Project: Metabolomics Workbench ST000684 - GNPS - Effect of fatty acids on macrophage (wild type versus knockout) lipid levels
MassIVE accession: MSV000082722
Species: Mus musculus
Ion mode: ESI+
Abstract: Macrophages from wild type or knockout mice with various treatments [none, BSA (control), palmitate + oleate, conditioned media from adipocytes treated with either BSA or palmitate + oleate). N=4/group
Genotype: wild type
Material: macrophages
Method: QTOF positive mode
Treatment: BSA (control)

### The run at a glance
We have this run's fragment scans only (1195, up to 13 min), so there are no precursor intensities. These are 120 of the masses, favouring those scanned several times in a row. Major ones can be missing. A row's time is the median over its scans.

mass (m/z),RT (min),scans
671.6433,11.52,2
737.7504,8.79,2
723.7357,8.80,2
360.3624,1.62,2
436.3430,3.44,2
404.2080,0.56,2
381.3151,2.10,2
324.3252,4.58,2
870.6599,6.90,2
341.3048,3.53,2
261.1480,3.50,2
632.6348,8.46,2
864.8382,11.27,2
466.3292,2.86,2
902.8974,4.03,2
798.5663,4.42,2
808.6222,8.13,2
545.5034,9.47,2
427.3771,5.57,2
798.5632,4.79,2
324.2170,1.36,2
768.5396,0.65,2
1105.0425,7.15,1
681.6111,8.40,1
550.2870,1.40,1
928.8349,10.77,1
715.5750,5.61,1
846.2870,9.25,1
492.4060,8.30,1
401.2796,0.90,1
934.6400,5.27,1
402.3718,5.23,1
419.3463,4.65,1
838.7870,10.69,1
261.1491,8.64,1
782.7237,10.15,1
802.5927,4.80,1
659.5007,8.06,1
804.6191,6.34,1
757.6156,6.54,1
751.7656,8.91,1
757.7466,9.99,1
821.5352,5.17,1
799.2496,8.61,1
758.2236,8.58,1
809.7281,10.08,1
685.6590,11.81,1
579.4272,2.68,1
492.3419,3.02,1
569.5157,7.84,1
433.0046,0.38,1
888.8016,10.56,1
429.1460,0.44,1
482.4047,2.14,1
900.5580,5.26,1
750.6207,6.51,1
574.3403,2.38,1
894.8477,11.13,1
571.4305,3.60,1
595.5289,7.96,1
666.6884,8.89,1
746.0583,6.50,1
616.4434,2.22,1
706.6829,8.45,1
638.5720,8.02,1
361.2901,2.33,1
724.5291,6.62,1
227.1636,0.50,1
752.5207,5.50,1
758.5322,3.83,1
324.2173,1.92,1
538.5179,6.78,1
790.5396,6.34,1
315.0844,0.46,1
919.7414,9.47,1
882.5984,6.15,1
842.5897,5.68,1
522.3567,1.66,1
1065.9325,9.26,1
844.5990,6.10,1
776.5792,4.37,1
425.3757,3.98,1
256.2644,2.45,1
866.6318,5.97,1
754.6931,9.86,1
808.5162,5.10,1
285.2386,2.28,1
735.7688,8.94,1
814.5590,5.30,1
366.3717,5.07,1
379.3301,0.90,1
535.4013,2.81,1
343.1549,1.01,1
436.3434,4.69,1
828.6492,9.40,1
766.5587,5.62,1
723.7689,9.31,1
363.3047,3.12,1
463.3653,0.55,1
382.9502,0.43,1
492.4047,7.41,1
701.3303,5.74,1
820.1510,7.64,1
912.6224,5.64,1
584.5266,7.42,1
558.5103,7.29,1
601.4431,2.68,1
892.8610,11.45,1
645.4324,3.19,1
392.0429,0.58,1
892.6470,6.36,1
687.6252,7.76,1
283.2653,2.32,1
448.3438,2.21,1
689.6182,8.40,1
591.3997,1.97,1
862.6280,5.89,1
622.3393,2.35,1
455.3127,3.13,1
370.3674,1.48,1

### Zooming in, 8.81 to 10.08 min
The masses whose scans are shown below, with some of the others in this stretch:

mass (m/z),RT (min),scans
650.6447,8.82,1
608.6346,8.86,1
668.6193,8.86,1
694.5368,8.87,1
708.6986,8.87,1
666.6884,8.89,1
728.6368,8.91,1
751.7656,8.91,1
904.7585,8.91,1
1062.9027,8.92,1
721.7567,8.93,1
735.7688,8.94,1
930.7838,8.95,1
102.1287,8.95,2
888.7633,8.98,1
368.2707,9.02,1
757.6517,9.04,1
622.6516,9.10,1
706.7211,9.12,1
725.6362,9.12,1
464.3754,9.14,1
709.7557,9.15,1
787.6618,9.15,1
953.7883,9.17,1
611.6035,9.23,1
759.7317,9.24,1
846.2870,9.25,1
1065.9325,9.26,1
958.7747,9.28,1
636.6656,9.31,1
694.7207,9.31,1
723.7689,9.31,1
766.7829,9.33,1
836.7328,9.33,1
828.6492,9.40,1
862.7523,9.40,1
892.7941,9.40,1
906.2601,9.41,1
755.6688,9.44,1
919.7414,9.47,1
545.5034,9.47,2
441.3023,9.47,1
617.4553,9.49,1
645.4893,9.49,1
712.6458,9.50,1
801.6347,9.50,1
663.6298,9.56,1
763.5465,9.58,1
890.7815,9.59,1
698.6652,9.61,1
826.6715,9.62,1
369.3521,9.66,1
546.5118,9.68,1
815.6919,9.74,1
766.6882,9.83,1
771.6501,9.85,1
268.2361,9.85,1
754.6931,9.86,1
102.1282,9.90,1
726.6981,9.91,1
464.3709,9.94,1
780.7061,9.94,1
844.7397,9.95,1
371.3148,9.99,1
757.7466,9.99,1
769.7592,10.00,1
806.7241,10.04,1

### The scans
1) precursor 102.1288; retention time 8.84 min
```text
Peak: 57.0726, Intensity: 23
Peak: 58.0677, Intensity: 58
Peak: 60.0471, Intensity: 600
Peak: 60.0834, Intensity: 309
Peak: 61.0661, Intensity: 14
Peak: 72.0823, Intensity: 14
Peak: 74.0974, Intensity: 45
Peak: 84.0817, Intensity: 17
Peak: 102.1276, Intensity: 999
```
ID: Ion formula probably C6H16N+.

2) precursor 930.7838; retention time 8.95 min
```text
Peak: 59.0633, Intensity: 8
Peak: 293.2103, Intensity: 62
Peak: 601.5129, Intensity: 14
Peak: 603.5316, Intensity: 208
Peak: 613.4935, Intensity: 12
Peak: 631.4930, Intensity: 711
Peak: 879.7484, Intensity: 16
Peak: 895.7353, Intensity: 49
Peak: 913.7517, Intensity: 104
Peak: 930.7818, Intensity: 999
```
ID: Ion formula probably C57H104NO8+.
Peak assignments: 293.2103 C18H29O3+; 603.5316 C39H71O4+; 631.4930 C39H67O6+; 895.7353 C57H99O7+; 913.7517 C57H101O8+; 930.7818 C57H104NO8+ (precursor)

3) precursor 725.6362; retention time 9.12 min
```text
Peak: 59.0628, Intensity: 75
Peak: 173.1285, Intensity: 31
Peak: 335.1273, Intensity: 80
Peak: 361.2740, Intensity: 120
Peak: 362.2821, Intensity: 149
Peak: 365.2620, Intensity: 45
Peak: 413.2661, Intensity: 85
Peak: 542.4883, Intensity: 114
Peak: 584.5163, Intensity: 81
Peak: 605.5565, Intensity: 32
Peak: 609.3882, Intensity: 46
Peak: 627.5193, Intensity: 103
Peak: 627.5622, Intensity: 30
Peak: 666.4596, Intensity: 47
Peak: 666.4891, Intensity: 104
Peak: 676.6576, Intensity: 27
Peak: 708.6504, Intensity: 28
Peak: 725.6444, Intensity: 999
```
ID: Ion formula probably C43H85N2O6+. This ion alone may not settle the call.

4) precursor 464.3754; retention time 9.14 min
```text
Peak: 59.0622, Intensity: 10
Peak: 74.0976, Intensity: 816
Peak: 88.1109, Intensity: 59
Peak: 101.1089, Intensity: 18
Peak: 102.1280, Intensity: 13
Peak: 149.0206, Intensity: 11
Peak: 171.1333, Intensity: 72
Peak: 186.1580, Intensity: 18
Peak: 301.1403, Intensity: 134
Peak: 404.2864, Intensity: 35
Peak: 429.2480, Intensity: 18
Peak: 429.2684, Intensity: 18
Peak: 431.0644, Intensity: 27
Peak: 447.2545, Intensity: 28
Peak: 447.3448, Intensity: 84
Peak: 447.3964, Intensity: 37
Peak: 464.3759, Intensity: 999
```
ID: Ion formula probably C28H50NO4+. Confidence 0.76. Class: Steroids and steroid derivatives.
Peak assignments: 74.0976 C4H12N+; 88.1109 C5H14N+; 447.3448 C28H47O4+; 464.3759 C28H50NO4+ (precursor)

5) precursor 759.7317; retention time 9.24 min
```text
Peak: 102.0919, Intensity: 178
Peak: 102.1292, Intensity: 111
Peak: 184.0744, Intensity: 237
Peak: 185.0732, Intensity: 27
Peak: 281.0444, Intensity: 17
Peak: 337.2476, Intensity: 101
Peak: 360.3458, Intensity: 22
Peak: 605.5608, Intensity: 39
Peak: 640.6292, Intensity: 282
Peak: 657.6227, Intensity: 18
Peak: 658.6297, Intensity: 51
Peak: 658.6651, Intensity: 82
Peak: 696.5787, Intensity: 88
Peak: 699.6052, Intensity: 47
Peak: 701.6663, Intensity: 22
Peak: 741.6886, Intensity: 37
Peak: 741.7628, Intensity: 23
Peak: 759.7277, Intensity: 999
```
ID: Low-mass fragments fit 102.0919 C5H12NO+. Candidate ion formulas, none certain: C49H95N2O3+, score 0.14. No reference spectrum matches.

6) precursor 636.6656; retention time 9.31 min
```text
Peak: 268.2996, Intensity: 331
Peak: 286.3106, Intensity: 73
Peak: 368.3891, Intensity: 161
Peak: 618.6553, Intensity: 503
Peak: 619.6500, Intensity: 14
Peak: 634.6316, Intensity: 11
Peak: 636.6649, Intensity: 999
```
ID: [M+H]+ of C42H85NO2; a weak lead is N-[(2S,3R)-3-hydroxyoctadecan-2-yl]tetracosanamide, CCCCCCCCCCCCCCCCCCCCCCCC(=O)NC(C)C(O)CCCCCCCCCCCCCCC or something close to it. Confidence 0.53.
Peak assignments: 268.2996 C18H38N+; 286.3106 C18H40NO+; 368.3891 C24H50NO+; 618.6553 C42H84NO+; 636.6649 C42H86NO2+ (precursor)

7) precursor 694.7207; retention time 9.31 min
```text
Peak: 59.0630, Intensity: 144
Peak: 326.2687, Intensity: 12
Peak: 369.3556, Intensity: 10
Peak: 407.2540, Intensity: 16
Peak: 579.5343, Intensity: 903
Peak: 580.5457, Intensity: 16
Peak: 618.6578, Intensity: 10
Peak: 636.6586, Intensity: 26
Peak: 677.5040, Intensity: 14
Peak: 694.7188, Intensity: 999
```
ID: Reads as inorganic or metal-containing ion. Confidence 0.80.

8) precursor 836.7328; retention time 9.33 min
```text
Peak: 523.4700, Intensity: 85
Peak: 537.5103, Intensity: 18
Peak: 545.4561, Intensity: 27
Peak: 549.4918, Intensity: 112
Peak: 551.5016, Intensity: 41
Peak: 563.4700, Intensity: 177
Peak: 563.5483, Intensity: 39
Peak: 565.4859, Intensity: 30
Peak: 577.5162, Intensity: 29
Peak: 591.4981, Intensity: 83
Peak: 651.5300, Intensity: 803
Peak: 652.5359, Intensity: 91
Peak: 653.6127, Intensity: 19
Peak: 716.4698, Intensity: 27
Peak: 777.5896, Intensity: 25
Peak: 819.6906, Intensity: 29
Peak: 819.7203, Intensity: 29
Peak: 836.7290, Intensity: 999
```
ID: Ion formula C51H98NO7+; adduct and structure open. A better scan would help confirm this.

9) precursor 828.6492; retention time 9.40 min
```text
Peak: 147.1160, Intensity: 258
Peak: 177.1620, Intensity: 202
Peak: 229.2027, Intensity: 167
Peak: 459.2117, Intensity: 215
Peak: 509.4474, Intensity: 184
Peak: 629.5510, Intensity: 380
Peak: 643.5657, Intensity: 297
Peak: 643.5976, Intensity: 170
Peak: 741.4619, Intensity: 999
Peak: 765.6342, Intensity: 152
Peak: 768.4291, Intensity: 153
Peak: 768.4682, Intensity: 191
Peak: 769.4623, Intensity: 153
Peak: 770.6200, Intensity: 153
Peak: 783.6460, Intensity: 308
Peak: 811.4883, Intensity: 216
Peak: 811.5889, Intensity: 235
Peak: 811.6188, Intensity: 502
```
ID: Ion formula probably C47H91NO8P+.

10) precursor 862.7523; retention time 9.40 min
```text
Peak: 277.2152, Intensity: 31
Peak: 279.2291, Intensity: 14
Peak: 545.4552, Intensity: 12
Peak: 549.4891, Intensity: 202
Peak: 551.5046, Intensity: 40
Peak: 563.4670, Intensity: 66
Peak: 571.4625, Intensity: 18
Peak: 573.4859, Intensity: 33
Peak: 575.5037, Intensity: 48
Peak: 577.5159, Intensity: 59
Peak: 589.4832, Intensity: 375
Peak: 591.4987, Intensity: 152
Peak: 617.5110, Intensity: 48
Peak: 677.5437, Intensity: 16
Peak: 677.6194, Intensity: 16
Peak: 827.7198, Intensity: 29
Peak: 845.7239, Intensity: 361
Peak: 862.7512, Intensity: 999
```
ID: C53H100NO7+; most likely C53H96O7 as [M+NH4]+. No structure assigned. Confidence 0.96. Class: Glycerolipids.
Peak assignments: 277.2152 C18H29O2+; 549.4891 C35H65O4+; 551.5046 C35H67O4+; 563.4670 C35H63O5+; 573.4859 C37H65O4+; 575.5037 C37H67O4+; 577.5159 C37H69O4+; 589.4832 C37H65O5+; 591.4987 C37H67O5+; 617.5110 C39H69O5+; 845.7239 C53H97O7+; 862.7512 C53H100NO7+ (precursor)

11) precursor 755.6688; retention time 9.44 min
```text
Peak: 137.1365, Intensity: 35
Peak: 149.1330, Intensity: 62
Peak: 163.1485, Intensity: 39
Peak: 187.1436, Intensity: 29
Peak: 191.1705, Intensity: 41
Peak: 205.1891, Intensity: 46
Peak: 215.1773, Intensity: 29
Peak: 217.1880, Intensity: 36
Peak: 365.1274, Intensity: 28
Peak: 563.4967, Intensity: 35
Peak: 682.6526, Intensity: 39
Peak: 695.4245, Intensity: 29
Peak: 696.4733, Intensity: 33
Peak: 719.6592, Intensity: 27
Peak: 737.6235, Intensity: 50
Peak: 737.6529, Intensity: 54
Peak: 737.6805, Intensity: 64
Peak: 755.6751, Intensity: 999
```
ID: Low-mass fragments fit 163.1485 C12H19+, 149.1330 C11H17+. Formula: undetermined. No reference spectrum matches.

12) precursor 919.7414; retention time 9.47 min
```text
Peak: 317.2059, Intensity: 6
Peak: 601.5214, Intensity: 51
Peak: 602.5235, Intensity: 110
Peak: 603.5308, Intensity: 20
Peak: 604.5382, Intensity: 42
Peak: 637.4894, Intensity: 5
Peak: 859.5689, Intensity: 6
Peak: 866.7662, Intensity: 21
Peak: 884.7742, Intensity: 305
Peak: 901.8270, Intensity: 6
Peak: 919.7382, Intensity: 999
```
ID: Ion formula C57H100NaO7+; adduct and structure open. This ion alone may not settle the call.

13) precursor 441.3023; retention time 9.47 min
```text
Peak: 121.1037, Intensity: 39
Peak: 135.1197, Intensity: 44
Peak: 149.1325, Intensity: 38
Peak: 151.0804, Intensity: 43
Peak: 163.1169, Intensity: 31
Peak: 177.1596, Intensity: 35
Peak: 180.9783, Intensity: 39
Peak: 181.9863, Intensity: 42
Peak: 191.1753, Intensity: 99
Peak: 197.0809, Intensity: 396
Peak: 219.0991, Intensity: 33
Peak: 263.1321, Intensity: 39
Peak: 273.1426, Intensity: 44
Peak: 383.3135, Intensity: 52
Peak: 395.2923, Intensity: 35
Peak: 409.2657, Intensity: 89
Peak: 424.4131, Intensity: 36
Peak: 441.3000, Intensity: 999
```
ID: Low-mass fragments fit 149.1325 C11H17+. Formula: undetermined. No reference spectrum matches.

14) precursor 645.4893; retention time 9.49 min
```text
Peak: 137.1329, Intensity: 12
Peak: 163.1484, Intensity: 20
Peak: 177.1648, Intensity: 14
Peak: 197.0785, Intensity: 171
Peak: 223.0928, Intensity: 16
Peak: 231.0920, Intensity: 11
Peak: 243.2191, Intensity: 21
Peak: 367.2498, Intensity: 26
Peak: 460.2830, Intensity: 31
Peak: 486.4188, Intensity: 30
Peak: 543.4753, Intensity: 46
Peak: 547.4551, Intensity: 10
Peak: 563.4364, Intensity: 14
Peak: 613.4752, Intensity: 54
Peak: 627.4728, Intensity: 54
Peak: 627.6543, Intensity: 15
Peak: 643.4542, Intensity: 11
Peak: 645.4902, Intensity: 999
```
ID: Low-mass fragments fit 163.1484 C12H19+, 137.1329 C10H17+. Formula: undetermined. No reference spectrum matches.

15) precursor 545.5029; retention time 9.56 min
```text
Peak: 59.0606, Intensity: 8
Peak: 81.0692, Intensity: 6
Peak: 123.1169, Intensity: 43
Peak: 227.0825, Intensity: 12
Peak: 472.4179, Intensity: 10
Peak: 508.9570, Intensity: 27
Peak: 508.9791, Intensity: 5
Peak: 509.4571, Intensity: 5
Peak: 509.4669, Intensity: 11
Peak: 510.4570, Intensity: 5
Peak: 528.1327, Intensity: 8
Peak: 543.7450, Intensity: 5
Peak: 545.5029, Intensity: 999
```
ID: Low-mass fragments fit 123.1169 C9H15+, 59.0606 C2H7N2+. Formula: undetermined. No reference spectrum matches.

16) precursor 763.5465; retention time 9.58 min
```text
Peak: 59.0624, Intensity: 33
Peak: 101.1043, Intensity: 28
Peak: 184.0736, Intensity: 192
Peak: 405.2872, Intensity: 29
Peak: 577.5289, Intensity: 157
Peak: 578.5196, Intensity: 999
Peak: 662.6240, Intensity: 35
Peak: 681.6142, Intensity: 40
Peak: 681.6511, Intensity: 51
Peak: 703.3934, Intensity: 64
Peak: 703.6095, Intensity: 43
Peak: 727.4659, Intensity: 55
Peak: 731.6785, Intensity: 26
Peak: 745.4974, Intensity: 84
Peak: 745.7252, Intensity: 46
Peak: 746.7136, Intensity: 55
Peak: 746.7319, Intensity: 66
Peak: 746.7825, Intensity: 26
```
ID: Ion formula probably C41H80O10P+. Confidence 0.55.
Chance of each structure for C41H79O10P [M+H]+: CCCCCCCCC=CCCCCCCCC(=O)OC(COC(=O)CCCCCCCCCCCCCCC)COP(=O)(O)OCC(O)CCO (0.40); other (0.60)
Peak assignments: 577.5289 C34H74O4P+

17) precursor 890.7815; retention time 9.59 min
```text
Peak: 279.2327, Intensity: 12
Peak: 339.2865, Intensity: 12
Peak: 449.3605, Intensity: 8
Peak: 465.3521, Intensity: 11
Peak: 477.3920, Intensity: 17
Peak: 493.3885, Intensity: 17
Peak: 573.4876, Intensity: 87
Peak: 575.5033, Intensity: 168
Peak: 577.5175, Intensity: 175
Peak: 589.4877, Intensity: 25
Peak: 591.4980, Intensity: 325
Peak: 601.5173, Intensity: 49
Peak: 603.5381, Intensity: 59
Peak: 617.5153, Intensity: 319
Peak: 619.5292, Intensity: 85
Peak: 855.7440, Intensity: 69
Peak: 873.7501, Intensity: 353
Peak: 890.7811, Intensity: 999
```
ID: Ion formula probably C55H104NO7+.
Peak assignments: 477.3920 C30H53O4+; 493.3885 C30H53O5+; 573.4876 C37H65O4+; 575.5033 C37H67O4+; 577.5175 C37H69O4+; 591.4980 C37H67O5+; 601.5173 C39H69O4+; 603.5381 C39H71O4+; 617.5153 C39H69O5+; 619.5292 C39H71O5+; 855.7440 C55H99O6+; 873.7501 C55H101O7+; 890.7811 C55H104NO7+ (precursor)

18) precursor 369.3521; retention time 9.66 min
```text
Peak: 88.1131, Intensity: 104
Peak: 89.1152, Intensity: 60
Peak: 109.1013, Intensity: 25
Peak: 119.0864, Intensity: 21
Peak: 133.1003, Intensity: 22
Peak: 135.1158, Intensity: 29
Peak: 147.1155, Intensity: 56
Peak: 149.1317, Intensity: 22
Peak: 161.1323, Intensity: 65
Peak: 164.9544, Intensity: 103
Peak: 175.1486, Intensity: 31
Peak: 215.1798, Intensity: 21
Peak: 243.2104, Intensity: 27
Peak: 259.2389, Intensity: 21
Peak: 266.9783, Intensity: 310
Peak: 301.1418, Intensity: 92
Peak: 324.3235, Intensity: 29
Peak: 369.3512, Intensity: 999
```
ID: Ion formula C27H45+; adduct and structure open. Possibly formed in the source.

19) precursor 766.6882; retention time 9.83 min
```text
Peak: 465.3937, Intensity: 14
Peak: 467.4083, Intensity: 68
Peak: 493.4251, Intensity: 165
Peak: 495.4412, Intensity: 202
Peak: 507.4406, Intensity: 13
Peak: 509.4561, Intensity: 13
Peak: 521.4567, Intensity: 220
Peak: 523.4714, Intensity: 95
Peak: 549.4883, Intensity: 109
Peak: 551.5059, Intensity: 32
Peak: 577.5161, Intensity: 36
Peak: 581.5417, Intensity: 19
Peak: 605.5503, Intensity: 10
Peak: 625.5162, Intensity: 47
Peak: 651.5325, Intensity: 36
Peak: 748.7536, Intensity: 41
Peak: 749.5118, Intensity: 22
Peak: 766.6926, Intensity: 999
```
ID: [M+NH4]+ of TG 44:1, C47H88O6 (rule-based lipid annotation).
Peak assignments: 465.3937 C29H53O4+; 467.4083 C29H55O4+; 493.4251 C31H57O4+; 495.4412 C31H59O4+; 507.4406 C32H59O4+; 509.4561 C32H61O4+; 521.4567 C33H61O4+; 523.4714 C33H63O4+; 549.4883 C35H65O4+; 551.5059 C35H67O4+; 577.5161 C37H69O4+; 605.5503 C39H73O4+; 766.6926 C47H92NO6+ (precursor)

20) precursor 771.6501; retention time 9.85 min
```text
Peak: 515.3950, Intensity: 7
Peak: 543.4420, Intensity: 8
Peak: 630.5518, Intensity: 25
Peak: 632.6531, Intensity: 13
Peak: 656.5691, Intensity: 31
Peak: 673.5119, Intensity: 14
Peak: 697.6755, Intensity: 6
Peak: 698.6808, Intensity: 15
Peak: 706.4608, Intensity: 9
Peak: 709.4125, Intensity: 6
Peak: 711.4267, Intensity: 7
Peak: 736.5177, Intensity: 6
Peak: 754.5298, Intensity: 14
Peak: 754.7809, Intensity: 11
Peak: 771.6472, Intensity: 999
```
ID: Ion formula C47H88NaO6+; adduct and structure open. This ion alone may not settle the call.

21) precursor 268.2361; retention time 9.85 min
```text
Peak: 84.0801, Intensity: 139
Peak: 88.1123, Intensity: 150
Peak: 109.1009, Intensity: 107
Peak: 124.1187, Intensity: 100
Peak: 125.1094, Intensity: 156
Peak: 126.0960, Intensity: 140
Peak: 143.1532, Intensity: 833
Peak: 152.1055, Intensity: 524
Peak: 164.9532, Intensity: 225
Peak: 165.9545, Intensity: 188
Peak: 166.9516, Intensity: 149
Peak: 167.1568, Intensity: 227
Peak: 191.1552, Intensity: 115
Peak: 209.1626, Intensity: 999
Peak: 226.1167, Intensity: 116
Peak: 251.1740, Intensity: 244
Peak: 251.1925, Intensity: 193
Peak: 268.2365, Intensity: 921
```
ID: Neutral losses: C3H9N to 209.1626. Low-mass fragments fit 143.1532 C8H19N2+, 109.1009 C8H13+, 88.1123 C5H14N+, 84.0801 C5H10N+. Formula: undetermined. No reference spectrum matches.

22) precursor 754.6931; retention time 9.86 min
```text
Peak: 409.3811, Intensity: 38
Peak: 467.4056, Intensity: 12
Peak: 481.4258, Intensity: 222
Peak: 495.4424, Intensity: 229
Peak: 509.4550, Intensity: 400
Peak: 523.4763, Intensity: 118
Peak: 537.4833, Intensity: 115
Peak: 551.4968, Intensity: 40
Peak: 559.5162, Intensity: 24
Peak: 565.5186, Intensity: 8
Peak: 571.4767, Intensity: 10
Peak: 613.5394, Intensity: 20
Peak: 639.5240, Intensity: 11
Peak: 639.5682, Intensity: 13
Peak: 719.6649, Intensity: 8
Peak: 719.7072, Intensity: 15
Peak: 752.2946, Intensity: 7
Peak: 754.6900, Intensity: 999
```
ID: Lipid: TG 43:0 (C46H88O6, [M+NH4]+).
Peak assignments: 409.3811 C30H49+; 481.4258 C30H57O4+; 495.4424 C31H59O4+; 509.4550 C32H61O4+; 613.5394 C37H73O6+; 754.6900 C46H92NO6+ (precursor)

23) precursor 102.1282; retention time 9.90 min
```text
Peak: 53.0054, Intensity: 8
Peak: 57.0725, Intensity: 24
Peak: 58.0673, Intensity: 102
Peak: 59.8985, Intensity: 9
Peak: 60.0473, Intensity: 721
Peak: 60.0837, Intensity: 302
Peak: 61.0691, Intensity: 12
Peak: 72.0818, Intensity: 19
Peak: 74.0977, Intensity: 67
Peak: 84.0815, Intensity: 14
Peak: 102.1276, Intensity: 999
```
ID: Ion formula probably C6H16N+. Some main peaks are unassigned, so the spectrum may be mixed.

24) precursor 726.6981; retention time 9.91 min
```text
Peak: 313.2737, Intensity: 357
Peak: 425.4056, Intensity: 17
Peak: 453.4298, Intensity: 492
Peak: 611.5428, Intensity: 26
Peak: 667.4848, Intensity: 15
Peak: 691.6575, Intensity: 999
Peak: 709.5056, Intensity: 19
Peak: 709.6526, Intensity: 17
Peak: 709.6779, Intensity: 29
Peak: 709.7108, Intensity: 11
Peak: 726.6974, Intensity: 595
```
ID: Level 3: DG 16:0_26:0 | C45H88O5 | [M+NH4]+. The spectrum gives chain length, not branching or attachment site.
Peak assignments: 313.2737 C19H37O3+; 453.4298 C29H57O3+; 691.6575 C45H87O4+; 726.6974 C45H92NO5+ (precursor)

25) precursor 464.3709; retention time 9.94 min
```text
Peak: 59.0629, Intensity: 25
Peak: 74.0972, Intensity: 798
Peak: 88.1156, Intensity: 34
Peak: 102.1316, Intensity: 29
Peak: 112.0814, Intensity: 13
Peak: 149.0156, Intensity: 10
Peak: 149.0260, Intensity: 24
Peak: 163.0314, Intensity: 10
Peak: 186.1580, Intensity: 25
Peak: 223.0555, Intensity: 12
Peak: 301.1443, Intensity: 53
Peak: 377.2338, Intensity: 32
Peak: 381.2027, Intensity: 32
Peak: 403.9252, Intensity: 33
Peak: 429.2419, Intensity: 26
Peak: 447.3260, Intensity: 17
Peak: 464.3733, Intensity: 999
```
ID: Low-mass fragments fit 74.0972 C4H12N+. Candidate ion formulas, none certain: C28H50NO4+, score 0.09. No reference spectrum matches.

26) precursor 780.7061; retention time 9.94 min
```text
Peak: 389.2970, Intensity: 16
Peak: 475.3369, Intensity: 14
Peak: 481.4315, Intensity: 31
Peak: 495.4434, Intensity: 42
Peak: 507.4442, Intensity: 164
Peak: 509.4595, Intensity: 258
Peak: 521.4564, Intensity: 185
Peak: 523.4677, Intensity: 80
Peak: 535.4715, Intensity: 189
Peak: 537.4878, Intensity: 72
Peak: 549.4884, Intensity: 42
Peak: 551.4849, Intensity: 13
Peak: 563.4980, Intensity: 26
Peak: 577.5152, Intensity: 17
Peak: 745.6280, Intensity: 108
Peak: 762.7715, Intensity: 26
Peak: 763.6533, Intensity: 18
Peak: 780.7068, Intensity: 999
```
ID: [M+NH4]+ of TG 45:1, C48H90O6 (rule-based lipid annotation). Only the total of carbons and double bonds is known.
Peak assignments: 495.4434 C31H59O4+; 507.4442 C32H59O4+; 509.4595 C32H61O4+; 521.4564 C33H61O4+; 535.4715 C34H63O4+; 537.4878 C34H65O4+; 549.4884 C35H65O4+; 577.5152 C37H69O4+; 780.7068 C48H94NO6+ (precursor)

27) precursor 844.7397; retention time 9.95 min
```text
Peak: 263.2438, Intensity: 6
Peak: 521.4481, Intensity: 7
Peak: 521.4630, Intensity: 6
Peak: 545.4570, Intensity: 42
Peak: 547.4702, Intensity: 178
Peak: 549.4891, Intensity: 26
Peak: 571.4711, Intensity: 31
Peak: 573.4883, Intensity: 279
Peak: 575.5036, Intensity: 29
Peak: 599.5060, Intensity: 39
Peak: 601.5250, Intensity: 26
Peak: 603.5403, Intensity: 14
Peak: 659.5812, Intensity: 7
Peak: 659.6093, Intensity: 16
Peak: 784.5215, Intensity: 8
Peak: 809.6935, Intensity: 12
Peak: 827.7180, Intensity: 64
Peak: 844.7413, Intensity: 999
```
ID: Lipid: TG 50:4 (C53H94O6, [M+NH4]+).
Peak assignments: 545.4570 C35H61O4+; 547.4702 C35H63O4+; 549.4891 C35H65O4+; 571.4711 C37H63O4+; 573.4883 C37H65O4+; 575.5036 C37H67O4+; 599.5060 C39H67O4+; 827.7180 C53H95O6+; 844.7413 C53H98NO6+ (precursor)

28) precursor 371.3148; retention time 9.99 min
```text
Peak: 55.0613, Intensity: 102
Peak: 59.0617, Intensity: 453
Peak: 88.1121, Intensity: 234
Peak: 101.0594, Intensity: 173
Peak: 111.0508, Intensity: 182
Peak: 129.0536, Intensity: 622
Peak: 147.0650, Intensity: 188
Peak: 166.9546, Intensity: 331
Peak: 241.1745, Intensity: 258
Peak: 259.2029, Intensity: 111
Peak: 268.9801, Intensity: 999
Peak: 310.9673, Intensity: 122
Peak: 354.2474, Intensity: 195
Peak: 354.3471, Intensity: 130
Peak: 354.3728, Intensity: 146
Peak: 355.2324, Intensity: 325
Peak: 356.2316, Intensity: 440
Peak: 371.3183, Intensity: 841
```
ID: Ion formula probably C22H43O4+. A better scan would help confirm this.

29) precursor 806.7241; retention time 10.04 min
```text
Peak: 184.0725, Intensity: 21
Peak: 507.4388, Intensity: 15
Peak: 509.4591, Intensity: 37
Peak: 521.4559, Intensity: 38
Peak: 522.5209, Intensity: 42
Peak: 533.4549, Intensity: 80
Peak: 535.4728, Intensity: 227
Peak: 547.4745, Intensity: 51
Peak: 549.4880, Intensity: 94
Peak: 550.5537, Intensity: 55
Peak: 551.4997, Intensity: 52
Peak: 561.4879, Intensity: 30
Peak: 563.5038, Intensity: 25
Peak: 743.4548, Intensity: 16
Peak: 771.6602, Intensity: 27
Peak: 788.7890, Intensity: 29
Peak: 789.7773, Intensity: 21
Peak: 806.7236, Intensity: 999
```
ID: Ion formula C50H96NO6+; adduct and structure open. Confidence 1.00. Class: Glycerolipids.
Peak assignments: 507.4388 C32H59O4+; 509.4591 C32H61O4+; 521.4559 C33H61O4+; 522.5209 C34H68NO2+; 533.4549 C34H61O4+; 535.4728 C34H63O4+; 547.4745 C35H63O4+; 549.4880 C35H65O4+; 550.5537 C36H72NO2+; 551.4997 C35H67O4+; 561.4879 C36H65O4+; 563.5038 C36H67O4+; 806.7236 C50H96NO6+ (precursor)

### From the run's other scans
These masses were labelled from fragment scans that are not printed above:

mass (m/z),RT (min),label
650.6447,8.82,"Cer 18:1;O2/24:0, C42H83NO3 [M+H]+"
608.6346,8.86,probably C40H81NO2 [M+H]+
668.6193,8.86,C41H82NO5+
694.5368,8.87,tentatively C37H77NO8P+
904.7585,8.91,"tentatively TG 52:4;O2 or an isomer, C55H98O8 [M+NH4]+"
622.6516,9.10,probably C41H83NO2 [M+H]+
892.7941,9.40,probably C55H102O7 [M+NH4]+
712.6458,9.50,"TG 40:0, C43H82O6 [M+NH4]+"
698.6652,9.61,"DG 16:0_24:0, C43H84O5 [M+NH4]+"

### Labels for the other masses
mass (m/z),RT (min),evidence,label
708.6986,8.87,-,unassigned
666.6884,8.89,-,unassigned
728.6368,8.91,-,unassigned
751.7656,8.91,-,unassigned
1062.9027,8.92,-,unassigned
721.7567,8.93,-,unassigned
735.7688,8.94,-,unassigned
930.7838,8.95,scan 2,tentatively C57H104NO8+
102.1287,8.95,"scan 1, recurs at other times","tentatively C6H16N+ (perhaps background, or a peak's tail)"
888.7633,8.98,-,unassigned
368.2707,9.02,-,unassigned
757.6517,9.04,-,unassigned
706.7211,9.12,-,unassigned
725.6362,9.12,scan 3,tentatively C43H85N2O6+
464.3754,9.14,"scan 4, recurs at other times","tentatively C28H50NO4+ (perhaps background, or a peak's tail)"
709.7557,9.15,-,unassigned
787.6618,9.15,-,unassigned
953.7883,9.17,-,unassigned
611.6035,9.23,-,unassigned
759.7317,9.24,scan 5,unassigned
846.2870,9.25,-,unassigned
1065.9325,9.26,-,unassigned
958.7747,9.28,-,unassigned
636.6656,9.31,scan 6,"tentatively N-[(2S,3R)-3-hydroxyoctadecan-2-yl]tetracosanamide or an isomer, C42H85NO2 [M+H]+"
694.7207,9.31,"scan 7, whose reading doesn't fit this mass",unassigned
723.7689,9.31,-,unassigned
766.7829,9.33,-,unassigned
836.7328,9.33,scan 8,probably C51H98NO7+
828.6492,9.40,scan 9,tentatively C47H91NO8P+
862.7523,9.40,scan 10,probably C53H96O7 [M+NH4]+
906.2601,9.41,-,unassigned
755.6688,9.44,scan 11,unassigned
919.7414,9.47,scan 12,probably C57H100NaO7+
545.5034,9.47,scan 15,unassigned
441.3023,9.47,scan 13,unassigned
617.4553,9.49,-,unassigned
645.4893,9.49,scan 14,unassigned
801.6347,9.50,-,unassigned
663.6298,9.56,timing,probably [M+H-H2O]+ of the molecule that gives 698.6652 (DG 16:0_24:0)
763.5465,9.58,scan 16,tentatively C41H80O10P+
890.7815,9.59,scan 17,tentatively C55H104NO7+
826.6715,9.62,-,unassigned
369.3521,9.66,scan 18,probably C27H45+
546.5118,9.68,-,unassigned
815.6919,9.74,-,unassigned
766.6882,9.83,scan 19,"TG 44:1, C47H88O6 [M+NH4]+"
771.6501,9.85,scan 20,probably C47H88NaO6+
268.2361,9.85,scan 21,unassigned
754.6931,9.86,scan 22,"TG 43:0, C46H88O6 [M+NH4]+"
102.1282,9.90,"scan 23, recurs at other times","tentatively C6H16N+ (the spectrum may be mixed) (perhaps background, or a peak's tail)"
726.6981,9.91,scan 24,"DG 16:0_26:0, C45H88O5 [M+NH4]+"
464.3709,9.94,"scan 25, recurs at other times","unassigned (perhaps background, or a peak's tail)"
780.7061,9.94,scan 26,"TG 45:1, C48H90O6 [M+NH4]+"
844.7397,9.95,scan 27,"TG 50:4, C53H94O6 [M+NH4]+"
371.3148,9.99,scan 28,tentatively C22H43O4+
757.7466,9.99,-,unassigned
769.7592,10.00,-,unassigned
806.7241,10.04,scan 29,C50H96NO6+

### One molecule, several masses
- At 9.61 min, 2 masses probably come from one molecule, DG 16:0_24:0 (C43H84O5): 698.6652 [M+NH4]+ and 663.6298 [M+H-H2O]+.